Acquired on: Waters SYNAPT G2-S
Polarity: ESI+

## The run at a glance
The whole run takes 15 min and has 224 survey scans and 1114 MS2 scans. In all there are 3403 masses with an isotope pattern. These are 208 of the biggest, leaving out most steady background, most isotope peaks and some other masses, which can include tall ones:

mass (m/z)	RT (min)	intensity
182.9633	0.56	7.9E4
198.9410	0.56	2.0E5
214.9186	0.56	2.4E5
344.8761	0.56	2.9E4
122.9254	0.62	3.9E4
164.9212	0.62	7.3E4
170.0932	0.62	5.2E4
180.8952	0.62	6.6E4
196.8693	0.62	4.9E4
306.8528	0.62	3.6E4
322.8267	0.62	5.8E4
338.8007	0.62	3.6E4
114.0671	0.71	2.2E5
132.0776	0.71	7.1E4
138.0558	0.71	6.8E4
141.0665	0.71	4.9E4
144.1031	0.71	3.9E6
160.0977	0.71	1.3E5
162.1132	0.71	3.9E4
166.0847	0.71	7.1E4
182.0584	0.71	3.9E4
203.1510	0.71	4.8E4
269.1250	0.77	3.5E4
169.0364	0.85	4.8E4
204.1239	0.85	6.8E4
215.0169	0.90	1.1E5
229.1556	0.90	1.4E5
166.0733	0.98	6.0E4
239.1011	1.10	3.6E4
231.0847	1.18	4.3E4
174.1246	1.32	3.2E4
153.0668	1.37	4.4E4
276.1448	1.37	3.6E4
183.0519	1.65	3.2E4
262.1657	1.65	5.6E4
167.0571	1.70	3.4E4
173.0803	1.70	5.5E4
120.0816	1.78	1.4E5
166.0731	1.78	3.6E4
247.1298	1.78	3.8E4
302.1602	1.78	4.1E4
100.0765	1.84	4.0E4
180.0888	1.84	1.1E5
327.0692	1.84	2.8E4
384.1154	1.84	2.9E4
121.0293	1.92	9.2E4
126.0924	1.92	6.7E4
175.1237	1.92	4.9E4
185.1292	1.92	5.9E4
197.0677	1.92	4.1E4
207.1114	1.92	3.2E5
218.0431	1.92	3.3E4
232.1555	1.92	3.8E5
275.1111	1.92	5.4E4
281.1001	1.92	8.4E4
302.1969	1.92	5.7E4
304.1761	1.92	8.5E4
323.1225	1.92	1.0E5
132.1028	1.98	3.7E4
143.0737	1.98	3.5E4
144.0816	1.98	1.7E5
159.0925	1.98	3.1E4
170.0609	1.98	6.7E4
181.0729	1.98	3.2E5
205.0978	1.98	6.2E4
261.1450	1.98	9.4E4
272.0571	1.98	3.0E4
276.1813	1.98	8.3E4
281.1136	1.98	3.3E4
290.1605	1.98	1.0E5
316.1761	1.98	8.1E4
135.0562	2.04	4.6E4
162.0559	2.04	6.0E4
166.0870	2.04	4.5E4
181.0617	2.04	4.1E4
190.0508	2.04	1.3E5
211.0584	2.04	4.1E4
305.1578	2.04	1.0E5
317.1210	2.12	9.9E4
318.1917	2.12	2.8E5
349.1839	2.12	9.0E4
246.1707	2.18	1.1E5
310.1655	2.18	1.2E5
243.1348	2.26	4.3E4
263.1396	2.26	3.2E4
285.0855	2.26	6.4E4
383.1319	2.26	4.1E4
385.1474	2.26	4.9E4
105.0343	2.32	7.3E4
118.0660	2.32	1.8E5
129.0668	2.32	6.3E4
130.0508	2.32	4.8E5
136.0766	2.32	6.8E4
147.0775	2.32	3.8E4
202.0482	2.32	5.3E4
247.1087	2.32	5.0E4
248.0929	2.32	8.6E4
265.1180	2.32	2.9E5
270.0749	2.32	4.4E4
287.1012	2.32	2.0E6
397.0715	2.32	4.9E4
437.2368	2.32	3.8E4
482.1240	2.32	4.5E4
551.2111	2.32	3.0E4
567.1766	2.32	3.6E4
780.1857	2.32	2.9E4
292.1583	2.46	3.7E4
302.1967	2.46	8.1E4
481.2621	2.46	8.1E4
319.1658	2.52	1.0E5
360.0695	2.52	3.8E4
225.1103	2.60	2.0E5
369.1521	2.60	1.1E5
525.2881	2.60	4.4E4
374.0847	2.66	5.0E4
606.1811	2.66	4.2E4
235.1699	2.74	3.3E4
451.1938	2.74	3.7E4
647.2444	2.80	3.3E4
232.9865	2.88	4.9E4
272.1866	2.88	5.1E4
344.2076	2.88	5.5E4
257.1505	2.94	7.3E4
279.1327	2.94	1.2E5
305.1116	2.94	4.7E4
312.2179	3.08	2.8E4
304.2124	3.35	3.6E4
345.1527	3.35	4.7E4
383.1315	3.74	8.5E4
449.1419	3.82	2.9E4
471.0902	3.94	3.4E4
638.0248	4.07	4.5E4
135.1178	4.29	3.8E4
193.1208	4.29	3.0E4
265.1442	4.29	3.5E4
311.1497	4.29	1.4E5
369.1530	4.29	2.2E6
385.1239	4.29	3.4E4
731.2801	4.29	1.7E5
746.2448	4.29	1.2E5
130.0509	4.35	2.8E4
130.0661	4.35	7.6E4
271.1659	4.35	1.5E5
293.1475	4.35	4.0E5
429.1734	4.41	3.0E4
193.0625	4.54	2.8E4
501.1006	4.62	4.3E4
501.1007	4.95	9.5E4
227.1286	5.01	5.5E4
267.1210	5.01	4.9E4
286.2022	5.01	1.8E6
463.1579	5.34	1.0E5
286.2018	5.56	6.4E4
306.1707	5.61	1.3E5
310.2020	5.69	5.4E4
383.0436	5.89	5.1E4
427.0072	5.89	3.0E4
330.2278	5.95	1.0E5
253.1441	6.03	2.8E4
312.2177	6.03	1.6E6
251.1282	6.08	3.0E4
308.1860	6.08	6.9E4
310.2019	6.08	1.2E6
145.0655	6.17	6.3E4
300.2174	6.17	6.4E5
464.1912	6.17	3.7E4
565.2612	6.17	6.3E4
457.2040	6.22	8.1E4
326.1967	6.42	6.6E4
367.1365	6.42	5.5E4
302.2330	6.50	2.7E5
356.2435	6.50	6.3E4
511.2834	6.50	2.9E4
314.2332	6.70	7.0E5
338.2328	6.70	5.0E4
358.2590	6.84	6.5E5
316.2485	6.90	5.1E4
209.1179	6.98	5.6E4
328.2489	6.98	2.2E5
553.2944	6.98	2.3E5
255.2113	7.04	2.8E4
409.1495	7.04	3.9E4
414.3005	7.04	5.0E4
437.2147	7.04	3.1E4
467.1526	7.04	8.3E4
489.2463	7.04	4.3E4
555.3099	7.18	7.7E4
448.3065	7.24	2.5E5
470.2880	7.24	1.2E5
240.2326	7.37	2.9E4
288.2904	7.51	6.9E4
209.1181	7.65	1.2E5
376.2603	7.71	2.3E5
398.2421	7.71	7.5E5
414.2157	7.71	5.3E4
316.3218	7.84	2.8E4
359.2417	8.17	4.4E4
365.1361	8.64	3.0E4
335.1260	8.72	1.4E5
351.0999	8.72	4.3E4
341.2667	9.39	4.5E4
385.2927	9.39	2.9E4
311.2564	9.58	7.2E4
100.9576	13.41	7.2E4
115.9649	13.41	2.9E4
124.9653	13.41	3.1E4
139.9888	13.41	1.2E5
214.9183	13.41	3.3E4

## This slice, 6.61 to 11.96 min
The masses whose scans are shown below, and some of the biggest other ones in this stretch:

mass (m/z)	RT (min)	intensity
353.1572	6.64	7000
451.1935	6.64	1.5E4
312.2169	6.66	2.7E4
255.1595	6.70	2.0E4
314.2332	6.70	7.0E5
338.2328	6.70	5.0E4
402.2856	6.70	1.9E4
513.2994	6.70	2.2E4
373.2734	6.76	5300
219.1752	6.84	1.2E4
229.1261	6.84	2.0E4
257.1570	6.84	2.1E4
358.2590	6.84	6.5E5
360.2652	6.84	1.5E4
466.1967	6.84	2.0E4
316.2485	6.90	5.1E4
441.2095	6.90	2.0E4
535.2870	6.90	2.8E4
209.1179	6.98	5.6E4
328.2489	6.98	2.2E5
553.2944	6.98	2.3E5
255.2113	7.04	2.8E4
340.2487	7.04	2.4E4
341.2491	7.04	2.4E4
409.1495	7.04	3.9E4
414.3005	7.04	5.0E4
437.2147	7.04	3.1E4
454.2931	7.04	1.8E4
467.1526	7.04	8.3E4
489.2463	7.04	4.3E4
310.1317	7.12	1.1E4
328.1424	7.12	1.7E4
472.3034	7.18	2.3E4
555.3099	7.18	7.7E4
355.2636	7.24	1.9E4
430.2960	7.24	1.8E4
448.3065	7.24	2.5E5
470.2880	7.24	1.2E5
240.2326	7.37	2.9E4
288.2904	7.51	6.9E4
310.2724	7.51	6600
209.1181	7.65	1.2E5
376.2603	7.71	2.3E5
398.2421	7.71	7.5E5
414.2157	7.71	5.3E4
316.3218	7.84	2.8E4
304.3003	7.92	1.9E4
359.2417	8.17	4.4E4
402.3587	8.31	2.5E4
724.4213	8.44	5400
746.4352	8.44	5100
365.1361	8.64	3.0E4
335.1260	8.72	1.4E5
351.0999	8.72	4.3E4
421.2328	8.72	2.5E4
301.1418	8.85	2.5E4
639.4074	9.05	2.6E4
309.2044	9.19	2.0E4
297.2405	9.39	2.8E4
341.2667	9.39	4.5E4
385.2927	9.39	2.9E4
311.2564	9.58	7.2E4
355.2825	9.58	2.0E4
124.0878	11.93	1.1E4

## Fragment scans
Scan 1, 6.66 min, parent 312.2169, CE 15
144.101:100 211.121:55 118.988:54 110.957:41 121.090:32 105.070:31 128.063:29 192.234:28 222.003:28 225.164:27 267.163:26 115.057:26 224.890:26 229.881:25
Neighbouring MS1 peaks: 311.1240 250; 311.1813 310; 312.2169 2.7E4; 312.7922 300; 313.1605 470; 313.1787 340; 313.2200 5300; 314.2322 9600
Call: Ion formula probably C17H30NO4+. Some main peaks are unassigned, so the spectrum may be mixed.

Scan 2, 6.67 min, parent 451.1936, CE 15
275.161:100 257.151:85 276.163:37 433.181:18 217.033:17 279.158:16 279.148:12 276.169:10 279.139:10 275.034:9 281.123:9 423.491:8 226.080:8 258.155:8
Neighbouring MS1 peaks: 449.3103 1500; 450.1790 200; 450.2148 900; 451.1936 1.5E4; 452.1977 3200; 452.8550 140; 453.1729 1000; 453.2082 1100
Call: Ion formula probably C21H32NaO9+. Estimated probability 0.59.
Peak assignments: 433.181 C21H30NaO8+ (H2O lost); 281.123 C11H21O8+; 279.139 C19H19O2+; 275.161 C15H24NaO3+; 257.151 C15H22NaO2+

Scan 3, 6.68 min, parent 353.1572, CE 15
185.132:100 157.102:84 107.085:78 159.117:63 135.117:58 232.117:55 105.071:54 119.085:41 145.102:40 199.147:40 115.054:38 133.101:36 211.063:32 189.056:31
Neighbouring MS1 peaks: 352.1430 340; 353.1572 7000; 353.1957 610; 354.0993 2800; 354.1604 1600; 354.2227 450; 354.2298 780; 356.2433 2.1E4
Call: Fragments with one fitting formula: 159.117 C12H15+, 157.102 C12H13+, 145.102 C11H13+, 135.117 C10H15+, 133.101 C10H13+, 105.071 C8H9+.

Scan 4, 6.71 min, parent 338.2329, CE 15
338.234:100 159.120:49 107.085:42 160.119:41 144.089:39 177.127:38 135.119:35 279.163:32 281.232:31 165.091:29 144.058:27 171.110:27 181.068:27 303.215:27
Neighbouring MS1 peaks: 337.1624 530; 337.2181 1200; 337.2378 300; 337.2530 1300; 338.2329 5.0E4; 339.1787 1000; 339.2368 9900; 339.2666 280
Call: Ion formula probably C19H32NO4+. This scan alone may not settle the call. Some main peaks are unassigned, so the spectrum may be mixed.

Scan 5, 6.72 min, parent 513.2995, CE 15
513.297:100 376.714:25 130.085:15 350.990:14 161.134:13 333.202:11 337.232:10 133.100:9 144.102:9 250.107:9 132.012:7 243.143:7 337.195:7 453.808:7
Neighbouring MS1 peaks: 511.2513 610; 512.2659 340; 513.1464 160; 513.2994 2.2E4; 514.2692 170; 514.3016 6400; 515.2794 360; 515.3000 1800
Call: Fragments with one fitting formula: 161.134 C12H17+.

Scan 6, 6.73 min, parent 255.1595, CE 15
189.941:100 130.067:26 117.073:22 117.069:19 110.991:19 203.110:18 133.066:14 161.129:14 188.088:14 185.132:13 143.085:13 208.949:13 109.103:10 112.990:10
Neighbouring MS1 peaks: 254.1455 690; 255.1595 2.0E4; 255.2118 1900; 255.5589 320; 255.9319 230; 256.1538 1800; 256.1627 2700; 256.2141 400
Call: Ion formula probably C14H23O4+. May be an in-source fragment. Some main peaks are unassigned, so the spectrum may be mixed.

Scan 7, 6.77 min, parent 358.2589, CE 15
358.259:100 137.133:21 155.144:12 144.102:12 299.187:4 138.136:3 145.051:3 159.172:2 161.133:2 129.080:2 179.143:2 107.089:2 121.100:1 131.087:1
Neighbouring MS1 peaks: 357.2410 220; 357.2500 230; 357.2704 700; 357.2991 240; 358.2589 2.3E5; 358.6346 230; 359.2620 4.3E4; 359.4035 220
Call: C19H36NO5+; most likely C19H35NO5 as [M+H]+. No structure assigned. Estimated probability 0.82.
Peak assignments: 358.259 C19H36NO5+ (precursor); 299.187 C16H27O5+ (C3H9N lost); 179.143 C12H19O+; 161.133 C12H17+; 155.144 C10H19O+; 145.051 C6H9O4+; 144.102 C7H14NO2+; 137.133 C10H17+; 121.100 C9H13+

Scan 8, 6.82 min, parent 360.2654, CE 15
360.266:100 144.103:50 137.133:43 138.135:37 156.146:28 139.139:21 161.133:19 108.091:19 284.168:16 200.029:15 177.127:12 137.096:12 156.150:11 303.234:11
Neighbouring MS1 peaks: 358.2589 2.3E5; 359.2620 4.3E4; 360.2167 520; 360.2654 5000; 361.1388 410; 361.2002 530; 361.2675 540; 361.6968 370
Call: Ion formula probably C19H36NO5+. What was isolated is the M+2 isotope of that ion.

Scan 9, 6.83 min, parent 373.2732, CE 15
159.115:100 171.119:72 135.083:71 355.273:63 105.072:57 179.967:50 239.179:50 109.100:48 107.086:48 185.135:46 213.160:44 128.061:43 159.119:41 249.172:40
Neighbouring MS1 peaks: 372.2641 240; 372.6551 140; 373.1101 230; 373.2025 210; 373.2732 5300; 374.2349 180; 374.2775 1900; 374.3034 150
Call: Ion formula probably C24H37O3+. Some main peaks are unassigned, so the spectrum may be mixed.

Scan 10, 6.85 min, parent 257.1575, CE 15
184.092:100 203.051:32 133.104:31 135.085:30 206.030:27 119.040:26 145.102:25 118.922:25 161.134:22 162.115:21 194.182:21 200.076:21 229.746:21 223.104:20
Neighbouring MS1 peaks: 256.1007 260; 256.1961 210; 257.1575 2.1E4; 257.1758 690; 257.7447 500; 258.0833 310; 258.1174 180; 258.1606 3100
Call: Not annotated.

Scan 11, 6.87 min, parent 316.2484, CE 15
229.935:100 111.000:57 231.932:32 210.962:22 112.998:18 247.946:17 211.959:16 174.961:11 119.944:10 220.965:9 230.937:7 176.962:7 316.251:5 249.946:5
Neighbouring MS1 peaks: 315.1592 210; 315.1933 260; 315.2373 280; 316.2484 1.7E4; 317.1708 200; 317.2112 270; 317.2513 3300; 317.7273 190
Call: Ion formula probably C17H34NO4+. Some main peaks are unassigned, so the spectrum may be mixed.

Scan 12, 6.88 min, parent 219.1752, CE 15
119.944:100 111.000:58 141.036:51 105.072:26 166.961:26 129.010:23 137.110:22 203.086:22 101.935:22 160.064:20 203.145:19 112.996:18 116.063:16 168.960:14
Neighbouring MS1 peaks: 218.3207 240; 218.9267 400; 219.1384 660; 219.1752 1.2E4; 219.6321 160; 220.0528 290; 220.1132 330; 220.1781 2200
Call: Ion formula probably C15H23O+. This scan alone may not settle the call. Some main peaks are unassigned, so the spectrum may be mixed.

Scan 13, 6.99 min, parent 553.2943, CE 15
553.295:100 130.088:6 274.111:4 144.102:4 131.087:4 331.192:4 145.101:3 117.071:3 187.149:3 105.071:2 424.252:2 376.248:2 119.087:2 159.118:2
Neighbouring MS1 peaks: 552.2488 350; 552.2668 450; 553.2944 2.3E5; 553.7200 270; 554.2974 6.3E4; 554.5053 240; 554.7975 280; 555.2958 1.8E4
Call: Candidate ion formulas, none certain: C28H45N2O7S+ 0.30; C31H41N2O7+ 0.11. Losses from the precursor: C5H7NO3 to 424.252. Fragments with one fitting formula: 159.118 C12H15+, 131.087 C10H11+, 130.088 C6H12NO2+, 117.071 C9H9+, 105.071 C8H9+.

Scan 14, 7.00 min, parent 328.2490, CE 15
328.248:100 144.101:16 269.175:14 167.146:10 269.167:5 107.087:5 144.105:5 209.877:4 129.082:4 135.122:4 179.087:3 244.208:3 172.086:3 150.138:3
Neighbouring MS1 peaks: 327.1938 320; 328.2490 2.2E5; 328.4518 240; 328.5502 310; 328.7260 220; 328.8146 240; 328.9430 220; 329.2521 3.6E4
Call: Tentatively the lipid CAR 11:0;O (C18H35NO5, [M+H-H2O]+).

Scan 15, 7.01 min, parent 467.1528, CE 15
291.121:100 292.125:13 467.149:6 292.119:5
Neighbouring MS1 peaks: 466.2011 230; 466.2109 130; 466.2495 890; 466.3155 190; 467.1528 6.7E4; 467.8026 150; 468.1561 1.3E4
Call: Ion formula probably C20H28NaO11+. Estimated probability 0.63.
Peak assignments: 467.149 C20H28NaO11+ (precursor); 291.121 C14H20NaO5+

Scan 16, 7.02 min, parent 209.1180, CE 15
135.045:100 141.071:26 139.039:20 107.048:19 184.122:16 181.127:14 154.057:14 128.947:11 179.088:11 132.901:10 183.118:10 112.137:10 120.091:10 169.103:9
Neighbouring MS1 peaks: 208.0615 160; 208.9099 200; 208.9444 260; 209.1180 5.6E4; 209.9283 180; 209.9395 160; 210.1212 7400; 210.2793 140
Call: Ion formula probably C12H17O3+. Estimated probability 0.83.
Peak assignments: 141.071 C11H9+; 139.039 C7H7O3+ (C5H10 lost); 135.045 C8H7O2+ (C4H10O lost); 107.048 C7H7O+

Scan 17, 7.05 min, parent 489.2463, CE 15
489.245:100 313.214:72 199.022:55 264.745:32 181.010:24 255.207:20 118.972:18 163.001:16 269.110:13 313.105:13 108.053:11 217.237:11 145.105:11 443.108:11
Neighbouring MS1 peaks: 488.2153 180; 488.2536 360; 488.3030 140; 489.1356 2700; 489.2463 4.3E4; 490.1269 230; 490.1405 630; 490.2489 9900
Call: Ion formula probably C25H38NaO8+.

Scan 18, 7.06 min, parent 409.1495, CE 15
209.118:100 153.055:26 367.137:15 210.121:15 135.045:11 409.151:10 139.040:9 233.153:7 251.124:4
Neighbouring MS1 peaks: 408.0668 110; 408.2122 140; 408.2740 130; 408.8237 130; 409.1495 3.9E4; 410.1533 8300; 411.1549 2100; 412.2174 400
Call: Ion formula probably C20H25O9+. Another ion of the same compound would help confirm this. Estimated probability 0.86.
Peak assignments: 409.151 C20H25O9+ (precursor); 367.137 C18H23O8+ (C2H2O lost); 233.153 C15H21O2+; 209.118 C12H17O3+; 153.055 C8H9O3+; 139.040 C7H7O3+; 135.045 C8H7O2+

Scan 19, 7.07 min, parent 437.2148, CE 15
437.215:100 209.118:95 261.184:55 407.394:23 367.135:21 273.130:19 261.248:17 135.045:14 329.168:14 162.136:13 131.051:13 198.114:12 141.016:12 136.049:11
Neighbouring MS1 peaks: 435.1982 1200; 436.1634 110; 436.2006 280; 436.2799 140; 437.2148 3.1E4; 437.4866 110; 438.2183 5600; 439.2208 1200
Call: Losses from the precursor: C6H8O6 to 261.184.

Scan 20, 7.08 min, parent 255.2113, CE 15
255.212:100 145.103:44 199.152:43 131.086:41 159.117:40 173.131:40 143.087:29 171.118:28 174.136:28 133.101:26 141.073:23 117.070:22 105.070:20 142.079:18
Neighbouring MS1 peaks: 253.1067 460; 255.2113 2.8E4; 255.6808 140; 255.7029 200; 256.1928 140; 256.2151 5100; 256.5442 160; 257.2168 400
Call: Ion formula probably C19H27+. This scan alone may not settle the call.

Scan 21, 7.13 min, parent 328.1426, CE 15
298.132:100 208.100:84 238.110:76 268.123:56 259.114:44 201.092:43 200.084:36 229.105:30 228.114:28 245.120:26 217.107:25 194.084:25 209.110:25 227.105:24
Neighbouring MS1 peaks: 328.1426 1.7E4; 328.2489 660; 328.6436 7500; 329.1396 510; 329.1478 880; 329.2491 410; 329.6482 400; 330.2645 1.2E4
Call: Losses from the precursor: CH2O to 298.132, C2H4O2 to 268.123.

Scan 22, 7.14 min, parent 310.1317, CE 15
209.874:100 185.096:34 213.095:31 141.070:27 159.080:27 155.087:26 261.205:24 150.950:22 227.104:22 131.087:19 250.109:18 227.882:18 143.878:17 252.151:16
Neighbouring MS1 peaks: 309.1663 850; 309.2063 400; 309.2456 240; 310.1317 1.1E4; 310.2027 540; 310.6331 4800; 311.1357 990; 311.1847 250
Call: Losses from the precursor: C2H4O2 to 250.109. Fragments with one fitting formula: 155.087 C12H11+, 141.070 C11H9+.

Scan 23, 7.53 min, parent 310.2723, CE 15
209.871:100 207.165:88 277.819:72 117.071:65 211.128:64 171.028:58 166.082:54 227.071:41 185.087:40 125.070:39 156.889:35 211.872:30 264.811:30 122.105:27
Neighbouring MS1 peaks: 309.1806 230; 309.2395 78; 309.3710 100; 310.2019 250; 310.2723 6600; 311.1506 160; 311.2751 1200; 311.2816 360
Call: Ion formula probably C17H37NNaO2+. Another ion of the same compound would help confirm this. Some main peaks are unassigned, so the spectrum may be mixed.

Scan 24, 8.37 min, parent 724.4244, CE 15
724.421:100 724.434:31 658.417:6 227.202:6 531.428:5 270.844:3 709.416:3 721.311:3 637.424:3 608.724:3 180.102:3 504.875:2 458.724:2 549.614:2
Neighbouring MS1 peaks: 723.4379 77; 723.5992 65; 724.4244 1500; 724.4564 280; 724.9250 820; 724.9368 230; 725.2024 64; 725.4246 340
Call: Candidate ion formulas, none certain: C38H62NO12+ 0.11. The spectrum may be mixed.

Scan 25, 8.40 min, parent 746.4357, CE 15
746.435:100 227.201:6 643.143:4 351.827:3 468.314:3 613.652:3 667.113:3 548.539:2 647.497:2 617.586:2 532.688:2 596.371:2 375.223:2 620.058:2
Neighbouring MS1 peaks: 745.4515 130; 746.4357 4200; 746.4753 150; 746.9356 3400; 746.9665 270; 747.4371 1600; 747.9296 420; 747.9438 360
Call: Reads as multiply charged ion. Another ion of the same compound would help confirm this. Estimated probability 0.90. The spectrum may be mixed.

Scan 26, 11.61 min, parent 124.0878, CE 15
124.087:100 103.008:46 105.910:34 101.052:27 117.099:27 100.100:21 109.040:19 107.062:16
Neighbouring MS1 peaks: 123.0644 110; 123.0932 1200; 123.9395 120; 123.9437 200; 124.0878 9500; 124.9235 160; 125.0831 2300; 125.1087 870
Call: Ion formula probably C6H10N3+. This scan alone may not settle the call. Some main peaks are unassigned, so the spectrum may be mixed.

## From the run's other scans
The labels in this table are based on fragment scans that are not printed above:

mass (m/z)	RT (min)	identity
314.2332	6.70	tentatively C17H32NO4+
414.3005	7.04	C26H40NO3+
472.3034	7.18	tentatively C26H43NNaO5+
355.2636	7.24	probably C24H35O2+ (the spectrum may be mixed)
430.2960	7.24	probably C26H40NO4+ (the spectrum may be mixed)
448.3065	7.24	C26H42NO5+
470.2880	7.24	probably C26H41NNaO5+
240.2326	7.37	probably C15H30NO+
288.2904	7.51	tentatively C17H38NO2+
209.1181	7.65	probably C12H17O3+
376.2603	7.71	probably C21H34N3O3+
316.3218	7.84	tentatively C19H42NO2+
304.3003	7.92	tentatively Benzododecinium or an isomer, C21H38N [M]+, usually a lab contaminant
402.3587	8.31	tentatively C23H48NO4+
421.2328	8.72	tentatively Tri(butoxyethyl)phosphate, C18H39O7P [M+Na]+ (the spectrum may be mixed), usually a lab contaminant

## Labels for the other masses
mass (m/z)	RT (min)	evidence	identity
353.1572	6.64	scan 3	no label
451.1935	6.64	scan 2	tentatively C21H32NaO9+
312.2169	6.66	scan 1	tentatively C17H30NO4+ (the spectrum may be mixed)
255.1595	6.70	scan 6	tentatively C14H23O4+ (the spectrum may be mixed)
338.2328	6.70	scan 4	tentatively C19H32NO4+ (the spectrum may be mixed)
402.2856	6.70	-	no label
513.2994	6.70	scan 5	no label
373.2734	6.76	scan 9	tentatively C24H37O3+ (the spectrum may be mixed)
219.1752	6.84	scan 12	tentatively C15H23O+ (the spectrum may be mixed)
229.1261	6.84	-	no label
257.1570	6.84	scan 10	no label
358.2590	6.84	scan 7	probably C19H35NO5 [M+H]+
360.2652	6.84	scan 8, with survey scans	probably an isotope peak of 358.2590
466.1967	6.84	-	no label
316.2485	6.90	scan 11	tentatively C17H34NO4+ (the spectrum may be mixed)
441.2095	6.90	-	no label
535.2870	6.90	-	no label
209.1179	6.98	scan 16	tentatively C12H17O3+
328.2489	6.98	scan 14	tentatively CAR 11:0;O, C18H35NO5 [M+H-H2O]+
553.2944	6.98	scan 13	no label
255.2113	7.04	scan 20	tentatively C19H27+
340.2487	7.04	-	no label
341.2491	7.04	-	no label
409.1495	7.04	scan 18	tentatively C20H25O9+
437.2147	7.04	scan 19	no label
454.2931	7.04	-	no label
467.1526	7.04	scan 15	tentatively C20H28NaO11+
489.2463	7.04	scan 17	tentatively C25H38NaO8+
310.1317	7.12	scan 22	no label
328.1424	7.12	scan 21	no label
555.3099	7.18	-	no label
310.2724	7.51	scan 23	tentatively C17H37NNaO2+ (the spectrum may be mixed)
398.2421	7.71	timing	probably [M+Na]+ of the molecule that gives 376.2603 (C21H33N3O3)
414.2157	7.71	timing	probably [M+K]+ of the molecule that gives 376.2603 (C21H33N3O3)
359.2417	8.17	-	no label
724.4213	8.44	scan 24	no label
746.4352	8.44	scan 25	probably a multiply charged ion
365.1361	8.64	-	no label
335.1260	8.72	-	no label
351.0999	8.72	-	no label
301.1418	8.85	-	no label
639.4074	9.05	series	probably a PEG-type polymer or detergent, in a series 44.026 Da apart in neutral mass
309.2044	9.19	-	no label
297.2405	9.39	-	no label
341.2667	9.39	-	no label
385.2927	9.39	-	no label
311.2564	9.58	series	probably a PEG-type polymer or detergent, in a series 44.026 Da apart in neutral mass
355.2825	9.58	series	probably a PEG-type polymer or detergent, in a series 44.026 Da apart in neutral mass
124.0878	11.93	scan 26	tentatively C6H10N3+ (the spectrum may be mixed)

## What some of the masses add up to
- At 7.71 min, 3 masses probably come from one molecule, C21H33N3O3: 376.2603 [M+H]+, 398.2421 [M+Na]+ and 414.2157 [M+K]+.